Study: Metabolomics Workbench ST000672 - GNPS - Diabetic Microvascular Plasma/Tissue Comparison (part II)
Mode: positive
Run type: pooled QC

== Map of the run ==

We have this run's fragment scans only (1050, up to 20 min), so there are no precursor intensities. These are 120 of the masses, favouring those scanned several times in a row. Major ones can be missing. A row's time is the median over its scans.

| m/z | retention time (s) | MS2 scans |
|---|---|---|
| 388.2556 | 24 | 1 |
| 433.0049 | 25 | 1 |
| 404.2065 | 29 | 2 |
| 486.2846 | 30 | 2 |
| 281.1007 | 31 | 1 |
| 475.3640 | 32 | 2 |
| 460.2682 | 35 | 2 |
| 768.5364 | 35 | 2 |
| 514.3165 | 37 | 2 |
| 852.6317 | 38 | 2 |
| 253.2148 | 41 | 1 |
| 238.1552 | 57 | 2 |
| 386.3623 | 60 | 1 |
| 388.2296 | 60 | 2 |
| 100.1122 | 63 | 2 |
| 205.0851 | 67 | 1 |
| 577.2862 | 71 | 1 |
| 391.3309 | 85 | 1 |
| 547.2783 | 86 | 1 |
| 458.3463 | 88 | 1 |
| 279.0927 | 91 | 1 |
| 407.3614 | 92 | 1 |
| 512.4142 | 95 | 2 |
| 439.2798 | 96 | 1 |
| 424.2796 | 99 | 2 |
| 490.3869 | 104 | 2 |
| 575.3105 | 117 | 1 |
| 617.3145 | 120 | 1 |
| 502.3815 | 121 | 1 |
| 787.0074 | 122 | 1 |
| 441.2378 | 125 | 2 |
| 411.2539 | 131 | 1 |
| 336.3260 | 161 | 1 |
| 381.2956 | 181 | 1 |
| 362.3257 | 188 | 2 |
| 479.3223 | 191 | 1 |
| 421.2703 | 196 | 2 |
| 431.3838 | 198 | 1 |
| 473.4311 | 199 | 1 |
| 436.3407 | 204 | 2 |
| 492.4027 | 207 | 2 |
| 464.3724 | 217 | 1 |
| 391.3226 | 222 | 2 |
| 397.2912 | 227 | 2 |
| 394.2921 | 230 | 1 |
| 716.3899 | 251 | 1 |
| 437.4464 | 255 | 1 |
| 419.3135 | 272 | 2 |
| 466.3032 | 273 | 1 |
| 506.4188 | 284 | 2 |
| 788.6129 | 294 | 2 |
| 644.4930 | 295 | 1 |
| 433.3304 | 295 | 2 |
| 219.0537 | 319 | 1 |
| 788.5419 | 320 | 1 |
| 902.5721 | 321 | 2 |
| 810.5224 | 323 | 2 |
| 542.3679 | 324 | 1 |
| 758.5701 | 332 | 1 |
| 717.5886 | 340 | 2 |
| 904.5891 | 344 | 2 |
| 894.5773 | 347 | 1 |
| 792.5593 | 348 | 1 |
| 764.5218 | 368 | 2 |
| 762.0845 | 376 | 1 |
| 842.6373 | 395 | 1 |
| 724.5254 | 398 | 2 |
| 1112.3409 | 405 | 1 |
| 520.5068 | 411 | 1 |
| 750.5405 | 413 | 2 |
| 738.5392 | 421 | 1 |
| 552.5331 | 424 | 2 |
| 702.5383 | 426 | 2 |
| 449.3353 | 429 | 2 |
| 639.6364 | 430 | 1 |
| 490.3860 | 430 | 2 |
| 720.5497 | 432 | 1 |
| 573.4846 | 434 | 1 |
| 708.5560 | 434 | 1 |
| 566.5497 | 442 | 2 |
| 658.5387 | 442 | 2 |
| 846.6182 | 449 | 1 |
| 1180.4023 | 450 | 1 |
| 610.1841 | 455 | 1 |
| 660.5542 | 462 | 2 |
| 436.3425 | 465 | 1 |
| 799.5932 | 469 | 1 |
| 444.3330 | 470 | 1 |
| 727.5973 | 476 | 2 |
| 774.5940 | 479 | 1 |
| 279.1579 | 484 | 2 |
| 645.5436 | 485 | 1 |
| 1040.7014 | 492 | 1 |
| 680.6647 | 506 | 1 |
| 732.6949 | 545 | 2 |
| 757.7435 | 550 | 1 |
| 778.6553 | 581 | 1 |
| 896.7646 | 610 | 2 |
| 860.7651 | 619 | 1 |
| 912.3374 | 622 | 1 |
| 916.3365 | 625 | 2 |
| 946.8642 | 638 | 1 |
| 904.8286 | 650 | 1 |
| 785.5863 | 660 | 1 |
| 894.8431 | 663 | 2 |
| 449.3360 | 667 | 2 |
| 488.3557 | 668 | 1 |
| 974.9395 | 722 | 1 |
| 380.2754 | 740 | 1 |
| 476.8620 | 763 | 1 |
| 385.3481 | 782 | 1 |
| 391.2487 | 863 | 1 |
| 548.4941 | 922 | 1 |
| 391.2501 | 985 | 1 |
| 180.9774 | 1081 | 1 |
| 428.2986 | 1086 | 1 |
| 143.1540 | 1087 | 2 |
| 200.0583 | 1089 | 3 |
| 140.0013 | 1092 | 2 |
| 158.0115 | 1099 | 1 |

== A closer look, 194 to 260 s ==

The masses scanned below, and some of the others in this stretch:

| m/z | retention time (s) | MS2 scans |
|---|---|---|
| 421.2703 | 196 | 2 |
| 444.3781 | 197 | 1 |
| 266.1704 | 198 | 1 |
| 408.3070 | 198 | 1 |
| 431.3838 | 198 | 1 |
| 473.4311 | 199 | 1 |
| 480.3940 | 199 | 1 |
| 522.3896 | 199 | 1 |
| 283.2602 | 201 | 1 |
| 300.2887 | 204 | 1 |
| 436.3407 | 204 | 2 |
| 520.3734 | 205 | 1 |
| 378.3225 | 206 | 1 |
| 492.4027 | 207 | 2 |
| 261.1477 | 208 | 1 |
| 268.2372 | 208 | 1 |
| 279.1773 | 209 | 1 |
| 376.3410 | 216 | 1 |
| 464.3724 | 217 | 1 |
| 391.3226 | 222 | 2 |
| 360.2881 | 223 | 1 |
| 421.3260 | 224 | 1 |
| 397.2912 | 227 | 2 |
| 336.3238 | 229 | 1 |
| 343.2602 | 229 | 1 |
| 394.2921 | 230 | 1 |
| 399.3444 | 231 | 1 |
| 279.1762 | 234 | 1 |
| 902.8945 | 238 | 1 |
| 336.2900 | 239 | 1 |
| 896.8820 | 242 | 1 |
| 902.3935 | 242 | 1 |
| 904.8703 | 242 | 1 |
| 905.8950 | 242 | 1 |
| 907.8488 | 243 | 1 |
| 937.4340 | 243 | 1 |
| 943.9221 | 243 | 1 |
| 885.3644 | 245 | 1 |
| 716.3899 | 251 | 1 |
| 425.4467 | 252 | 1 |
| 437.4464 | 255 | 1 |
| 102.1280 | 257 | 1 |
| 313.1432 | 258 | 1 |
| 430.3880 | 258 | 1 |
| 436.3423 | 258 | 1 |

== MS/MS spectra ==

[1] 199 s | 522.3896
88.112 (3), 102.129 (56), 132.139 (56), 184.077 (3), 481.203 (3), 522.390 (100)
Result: Best ion formula, uncertain: C27H57NO6P+. Confidence 0.60.
Assigned peaks:
  88.112 = C5H14N+
  102.129 = C6H16N+
  132.139 = C7H18NO+
  522.390 = C27H57NO6P+ precursor

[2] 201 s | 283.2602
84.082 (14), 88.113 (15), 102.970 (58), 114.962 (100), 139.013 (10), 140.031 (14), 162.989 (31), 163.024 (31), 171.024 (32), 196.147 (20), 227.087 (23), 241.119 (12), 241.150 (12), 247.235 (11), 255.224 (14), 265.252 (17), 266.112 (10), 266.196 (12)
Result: Precursor loses H2O to 265.252.

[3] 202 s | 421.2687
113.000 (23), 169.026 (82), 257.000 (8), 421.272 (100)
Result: Formula candidates: C21H42O6P+, score 0.16.

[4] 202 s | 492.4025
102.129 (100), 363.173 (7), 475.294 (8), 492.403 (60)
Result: Best ion formula, uncertain: C30H54NO4+. This scan alone may not settle the call. Confidence 0.78.

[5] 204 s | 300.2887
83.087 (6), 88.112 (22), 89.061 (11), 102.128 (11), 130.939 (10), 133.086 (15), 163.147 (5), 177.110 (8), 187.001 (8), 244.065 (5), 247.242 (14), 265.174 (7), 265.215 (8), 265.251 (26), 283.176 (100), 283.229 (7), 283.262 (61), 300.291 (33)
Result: Composition C18H38NO2+; not identified further. Confidence 1.00.
Assigned peaks:
  83.087 = C6H11+
  247.242 = C18H31+ loss of 2 H2O + NH3
  265.251 = C18H33O+ loss of H2O + NH3
  283.262 = C18H35O2+ loss of NH3
  300.291 = C18H38NO2+ precursor

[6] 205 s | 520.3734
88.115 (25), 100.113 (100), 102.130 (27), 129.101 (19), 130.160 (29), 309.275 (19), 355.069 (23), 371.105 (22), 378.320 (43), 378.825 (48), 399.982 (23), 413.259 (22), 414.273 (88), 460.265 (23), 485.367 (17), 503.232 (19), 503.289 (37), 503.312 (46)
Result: Low-mass fragments fit 130.160 C8H20N+, 100.113 C6H14N+.

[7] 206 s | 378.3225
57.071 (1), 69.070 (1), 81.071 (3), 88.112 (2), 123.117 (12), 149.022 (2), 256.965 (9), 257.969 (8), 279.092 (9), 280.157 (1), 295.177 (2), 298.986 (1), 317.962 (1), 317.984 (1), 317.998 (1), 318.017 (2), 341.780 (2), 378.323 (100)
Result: Low-mass fragments fit 123.117 C9H15+, 88.112 C5H14N+, 81.071 C6H9+, 69.070 C5H9+, 57.071 C4H9+.

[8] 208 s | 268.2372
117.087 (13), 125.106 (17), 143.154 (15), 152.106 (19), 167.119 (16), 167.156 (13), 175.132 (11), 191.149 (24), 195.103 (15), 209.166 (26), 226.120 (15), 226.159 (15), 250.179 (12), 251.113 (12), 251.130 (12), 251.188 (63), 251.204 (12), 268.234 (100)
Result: Precursor loses C3H9N to 209.166. Low-mass fragments fit 167.119 C9H15N2O+, 143.154 C8H19N2+.

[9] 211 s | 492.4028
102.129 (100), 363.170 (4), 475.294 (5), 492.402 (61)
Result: Best ion formula, uncertain: C30H54NO4+. This scan alone may not settle the call. Confidence 0.77.

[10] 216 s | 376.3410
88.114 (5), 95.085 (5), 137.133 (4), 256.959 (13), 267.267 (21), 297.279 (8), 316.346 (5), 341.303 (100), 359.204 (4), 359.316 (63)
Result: C21H46NO4+; most likely C21H42O4 as [M+NH4]+. No structure assigned. Confidence 0.97. Likely class: Glycerolipids.
Assigned peaks:
  95.085 = C7H11+
  137.133 = C10H17+
  267.267 = C18H35O+
  297.279 = C19H37O2+
  341.303 = C21H41O3+ loss of H2O + NH3
  359.316 = C21H43O4+ loss of NH3

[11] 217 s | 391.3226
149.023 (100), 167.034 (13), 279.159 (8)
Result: C25H43O3+; most likely C25H42O3 as [M+H]+. No structure assigned.

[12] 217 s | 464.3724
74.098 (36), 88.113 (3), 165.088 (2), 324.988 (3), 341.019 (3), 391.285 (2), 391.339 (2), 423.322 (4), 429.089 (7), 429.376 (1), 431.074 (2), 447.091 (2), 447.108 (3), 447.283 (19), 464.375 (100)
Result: Best ion formula, uncertain: C28H50NO4+. This scan alone may not settle the call.

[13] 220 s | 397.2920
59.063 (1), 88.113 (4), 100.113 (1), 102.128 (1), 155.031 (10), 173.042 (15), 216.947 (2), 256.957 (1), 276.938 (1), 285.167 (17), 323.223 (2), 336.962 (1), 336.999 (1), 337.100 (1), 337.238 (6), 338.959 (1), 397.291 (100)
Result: Low-mass fragments fit 100.113 C6H14N+, 88.113 C5H14N+.

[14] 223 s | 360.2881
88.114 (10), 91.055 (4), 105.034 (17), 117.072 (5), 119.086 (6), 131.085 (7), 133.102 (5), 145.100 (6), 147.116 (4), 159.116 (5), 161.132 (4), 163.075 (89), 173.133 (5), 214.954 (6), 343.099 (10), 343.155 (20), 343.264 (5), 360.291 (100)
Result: Best ion formula, uncertain: C23H38NO2+. This scan alone may not settle the call. Confidence 0.76.
Assigned peaks:
  91.055 = C7H7+
  105.034 = C7H5O+
  119.086 = C9H11+
  131.085 = C10H11+
  133.102 = C10H13+
  145.100 = C11H13+
  147.116 = C11H15+
  159.116 = C12H15+
  161.132 = C12H17+
  163.075 = C10H11O2+
  173.133 = C13H17+
  343.264 = C23H35O2+ loss of NH3
  360.291 = C23H38NO2+ precursor

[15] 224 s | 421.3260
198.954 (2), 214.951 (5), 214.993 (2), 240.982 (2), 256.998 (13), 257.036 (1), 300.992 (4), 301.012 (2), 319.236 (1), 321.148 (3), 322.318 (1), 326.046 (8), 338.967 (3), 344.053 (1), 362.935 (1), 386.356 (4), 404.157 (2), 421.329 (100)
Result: Best ion formula, uncertain: C24H46NaO4+. Another ion of the same compound would help confirm this.

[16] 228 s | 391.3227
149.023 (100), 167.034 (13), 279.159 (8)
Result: C25H43O3+; most likely C25H42O3 as [M+H]+. No structure assigned.

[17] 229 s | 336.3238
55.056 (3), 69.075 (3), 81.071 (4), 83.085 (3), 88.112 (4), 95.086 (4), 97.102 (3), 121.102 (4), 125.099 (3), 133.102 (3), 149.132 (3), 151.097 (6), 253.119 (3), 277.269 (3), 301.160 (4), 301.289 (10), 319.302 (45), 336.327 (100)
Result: Best ion formula, uncertain: C22H42NO+. Confidence 0.77.
Assigned peaks:
  81.071 = C6H9+
  83.085 = C6H11+
  88.112 = C5H14N+
  95.086 = C7H11+
  97.102 = C7H13+
  121.102 = C9H13+
  133.102 = C10H13+
  149.132 = C11H17+
  301.289 = C22H37+ loss of H2O + NH3
  319.302 = C22H39O+ loss of NH3
  336.327 = C22H42NO+ precursor

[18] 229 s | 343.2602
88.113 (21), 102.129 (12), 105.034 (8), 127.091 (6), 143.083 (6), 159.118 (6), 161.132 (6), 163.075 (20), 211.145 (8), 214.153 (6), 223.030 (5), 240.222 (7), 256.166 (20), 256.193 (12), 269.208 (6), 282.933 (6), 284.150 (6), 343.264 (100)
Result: Low-mass fragments fit 161.132 C12H17+, 102.129 C6H16N+, 88.113 C5H14N+.

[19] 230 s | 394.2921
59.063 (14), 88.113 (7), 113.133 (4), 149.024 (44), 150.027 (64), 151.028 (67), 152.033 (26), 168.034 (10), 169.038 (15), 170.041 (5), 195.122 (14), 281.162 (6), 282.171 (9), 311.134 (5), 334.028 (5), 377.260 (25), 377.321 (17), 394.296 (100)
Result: Low-mass fragments fit 113.133 C8H17+, 88.113 C5H14N+.

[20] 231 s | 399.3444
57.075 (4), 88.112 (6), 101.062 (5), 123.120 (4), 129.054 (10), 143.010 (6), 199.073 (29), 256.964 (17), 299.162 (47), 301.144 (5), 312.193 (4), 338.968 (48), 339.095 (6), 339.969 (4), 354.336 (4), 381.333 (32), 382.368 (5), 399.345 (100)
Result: Precursor loses H2O to 381.333. Low-mass fragments fit 88.112 C5H14N+.

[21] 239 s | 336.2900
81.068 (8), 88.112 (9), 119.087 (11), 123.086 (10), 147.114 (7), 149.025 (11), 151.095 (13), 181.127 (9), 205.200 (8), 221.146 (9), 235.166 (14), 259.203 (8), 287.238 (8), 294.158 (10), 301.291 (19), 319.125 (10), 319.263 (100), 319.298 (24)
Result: Best ion formula, uncertain: C21H38NO2+.

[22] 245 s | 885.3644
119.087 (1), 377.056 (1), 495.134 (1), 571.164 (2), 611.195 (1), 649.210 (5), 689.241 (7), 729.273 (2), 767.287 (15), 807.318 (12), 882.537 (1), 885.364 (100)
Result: Precursor loses C6H6 to 807.318. Low-mass fragments fit 119.087 C9H11+.

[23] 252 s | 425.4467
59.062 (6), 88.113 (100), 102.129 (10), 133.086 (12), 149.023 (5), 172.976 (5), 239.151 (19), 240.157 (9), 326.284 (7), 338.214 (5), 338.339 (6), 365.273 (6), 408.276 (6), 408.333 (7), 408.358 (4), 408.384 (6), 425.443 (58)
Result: Low-mass fragments fit 102.129 C6H16N+, 88.113 C5H14N+.

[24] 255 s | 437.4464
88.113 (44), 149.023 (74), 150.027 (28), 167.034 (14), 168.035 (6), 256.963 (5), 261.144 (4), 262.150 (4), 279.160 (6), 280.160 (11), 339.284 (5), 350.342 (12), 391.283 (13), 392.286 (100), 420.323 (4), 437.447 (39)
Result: Best ion formula, uncertain: C28H57N2O+. This scan alone may not settle the call.

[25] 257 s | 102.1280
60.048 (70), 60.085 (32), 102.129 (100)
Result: Best ion formula, uncertain: C6H16N+.

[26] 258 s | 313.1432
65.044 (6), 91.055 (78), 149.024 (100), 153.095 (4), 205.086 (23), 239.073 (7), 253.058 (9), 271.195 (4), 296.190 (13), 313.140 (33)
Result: Likely Benzyl butyl phthalate, CCCCOC(=O)c1ccccc1C(=O)OCc1ccccc1 or a close isomer (C19H20O4, [M+H]+). Confidence 0.78. Likely class: Benzene and substituted derivatives. This scan alone may not settle the call.
Assigned peaks:
  91.055 = C7H7+
  149.024 = C8H5O3+
  205.086 = C12H13O3+
  313.140 = C19H21O4+ precursor

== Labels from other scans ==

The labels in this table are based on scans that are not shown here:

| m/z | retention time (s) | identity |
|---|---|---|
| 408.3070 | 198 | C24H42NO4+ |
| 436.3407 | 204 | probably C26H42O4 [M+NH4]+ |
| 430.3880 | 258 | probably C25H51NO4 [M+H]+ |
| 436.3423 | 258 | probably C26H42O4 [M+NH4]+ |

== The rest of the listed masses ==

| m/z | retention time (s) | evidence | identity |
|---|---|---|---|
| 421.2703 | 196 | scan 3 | unknown |
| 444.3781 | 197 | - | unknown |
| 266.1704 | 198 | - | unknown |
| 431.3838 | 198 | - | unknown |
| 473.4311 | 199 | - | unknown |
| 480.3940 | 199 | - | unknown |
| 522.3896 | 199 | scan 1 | tentatively C27H57NO6P+ |
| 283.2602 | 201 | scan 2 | unknown |
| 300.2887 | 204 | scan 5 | C18H38NO2+ |
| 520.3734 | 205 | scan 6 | unknown |
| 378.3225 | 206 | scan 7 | unknown |
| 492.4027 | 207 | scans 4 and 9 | tentatively C30H54NO4+ |
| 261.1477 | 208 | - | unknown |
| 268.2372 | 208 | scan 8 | unknown |
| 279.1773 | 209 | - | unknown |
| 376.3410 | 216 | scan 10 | probably C21H42O4 [M+NH4]+ |
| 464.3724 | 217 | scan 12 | tentatively C28H50NO4+ |
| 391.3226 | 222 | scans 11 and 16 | probably C25H42O3 [M+H]+ |
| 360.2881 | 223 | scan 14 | tentatively C23H38NO2+ |
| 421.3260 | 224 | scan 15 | tentatively C24H46NaO4+ |
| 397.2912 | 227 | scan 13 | unknown |
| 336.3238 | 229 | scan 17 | tentatively C22H42NO+ |
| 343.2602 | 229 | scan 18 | unknown |
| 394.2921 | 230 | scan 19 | unknown |
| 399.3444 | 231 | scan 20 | unknown |
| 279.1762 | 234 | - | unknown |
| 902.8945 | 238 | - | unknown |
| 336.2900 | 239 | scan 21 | tentatively C21H38NO2+ |
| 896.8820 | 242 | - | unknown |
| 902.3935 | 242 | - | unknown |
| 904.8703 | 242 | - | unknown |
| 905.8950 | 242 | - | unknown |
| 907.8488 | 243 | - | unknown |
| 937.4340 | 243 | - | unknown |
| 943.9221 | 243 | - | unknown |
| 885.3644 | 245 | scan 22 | unknown |
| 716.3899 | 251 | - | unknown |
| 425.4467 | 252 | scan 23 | unknown |
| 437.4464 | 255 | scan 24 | tentatively C28H57N2O+ |
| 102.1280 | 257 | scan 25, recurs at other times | tentatively C6H16N+ (perhaps background, or a peak's tail) |
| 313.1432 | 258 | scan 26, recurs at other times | likely Benzyl butyl phthalate or an isomer, C19H20O4 [M+H]+, usually a lab contaminant (perhaps background, or a peak's tail) |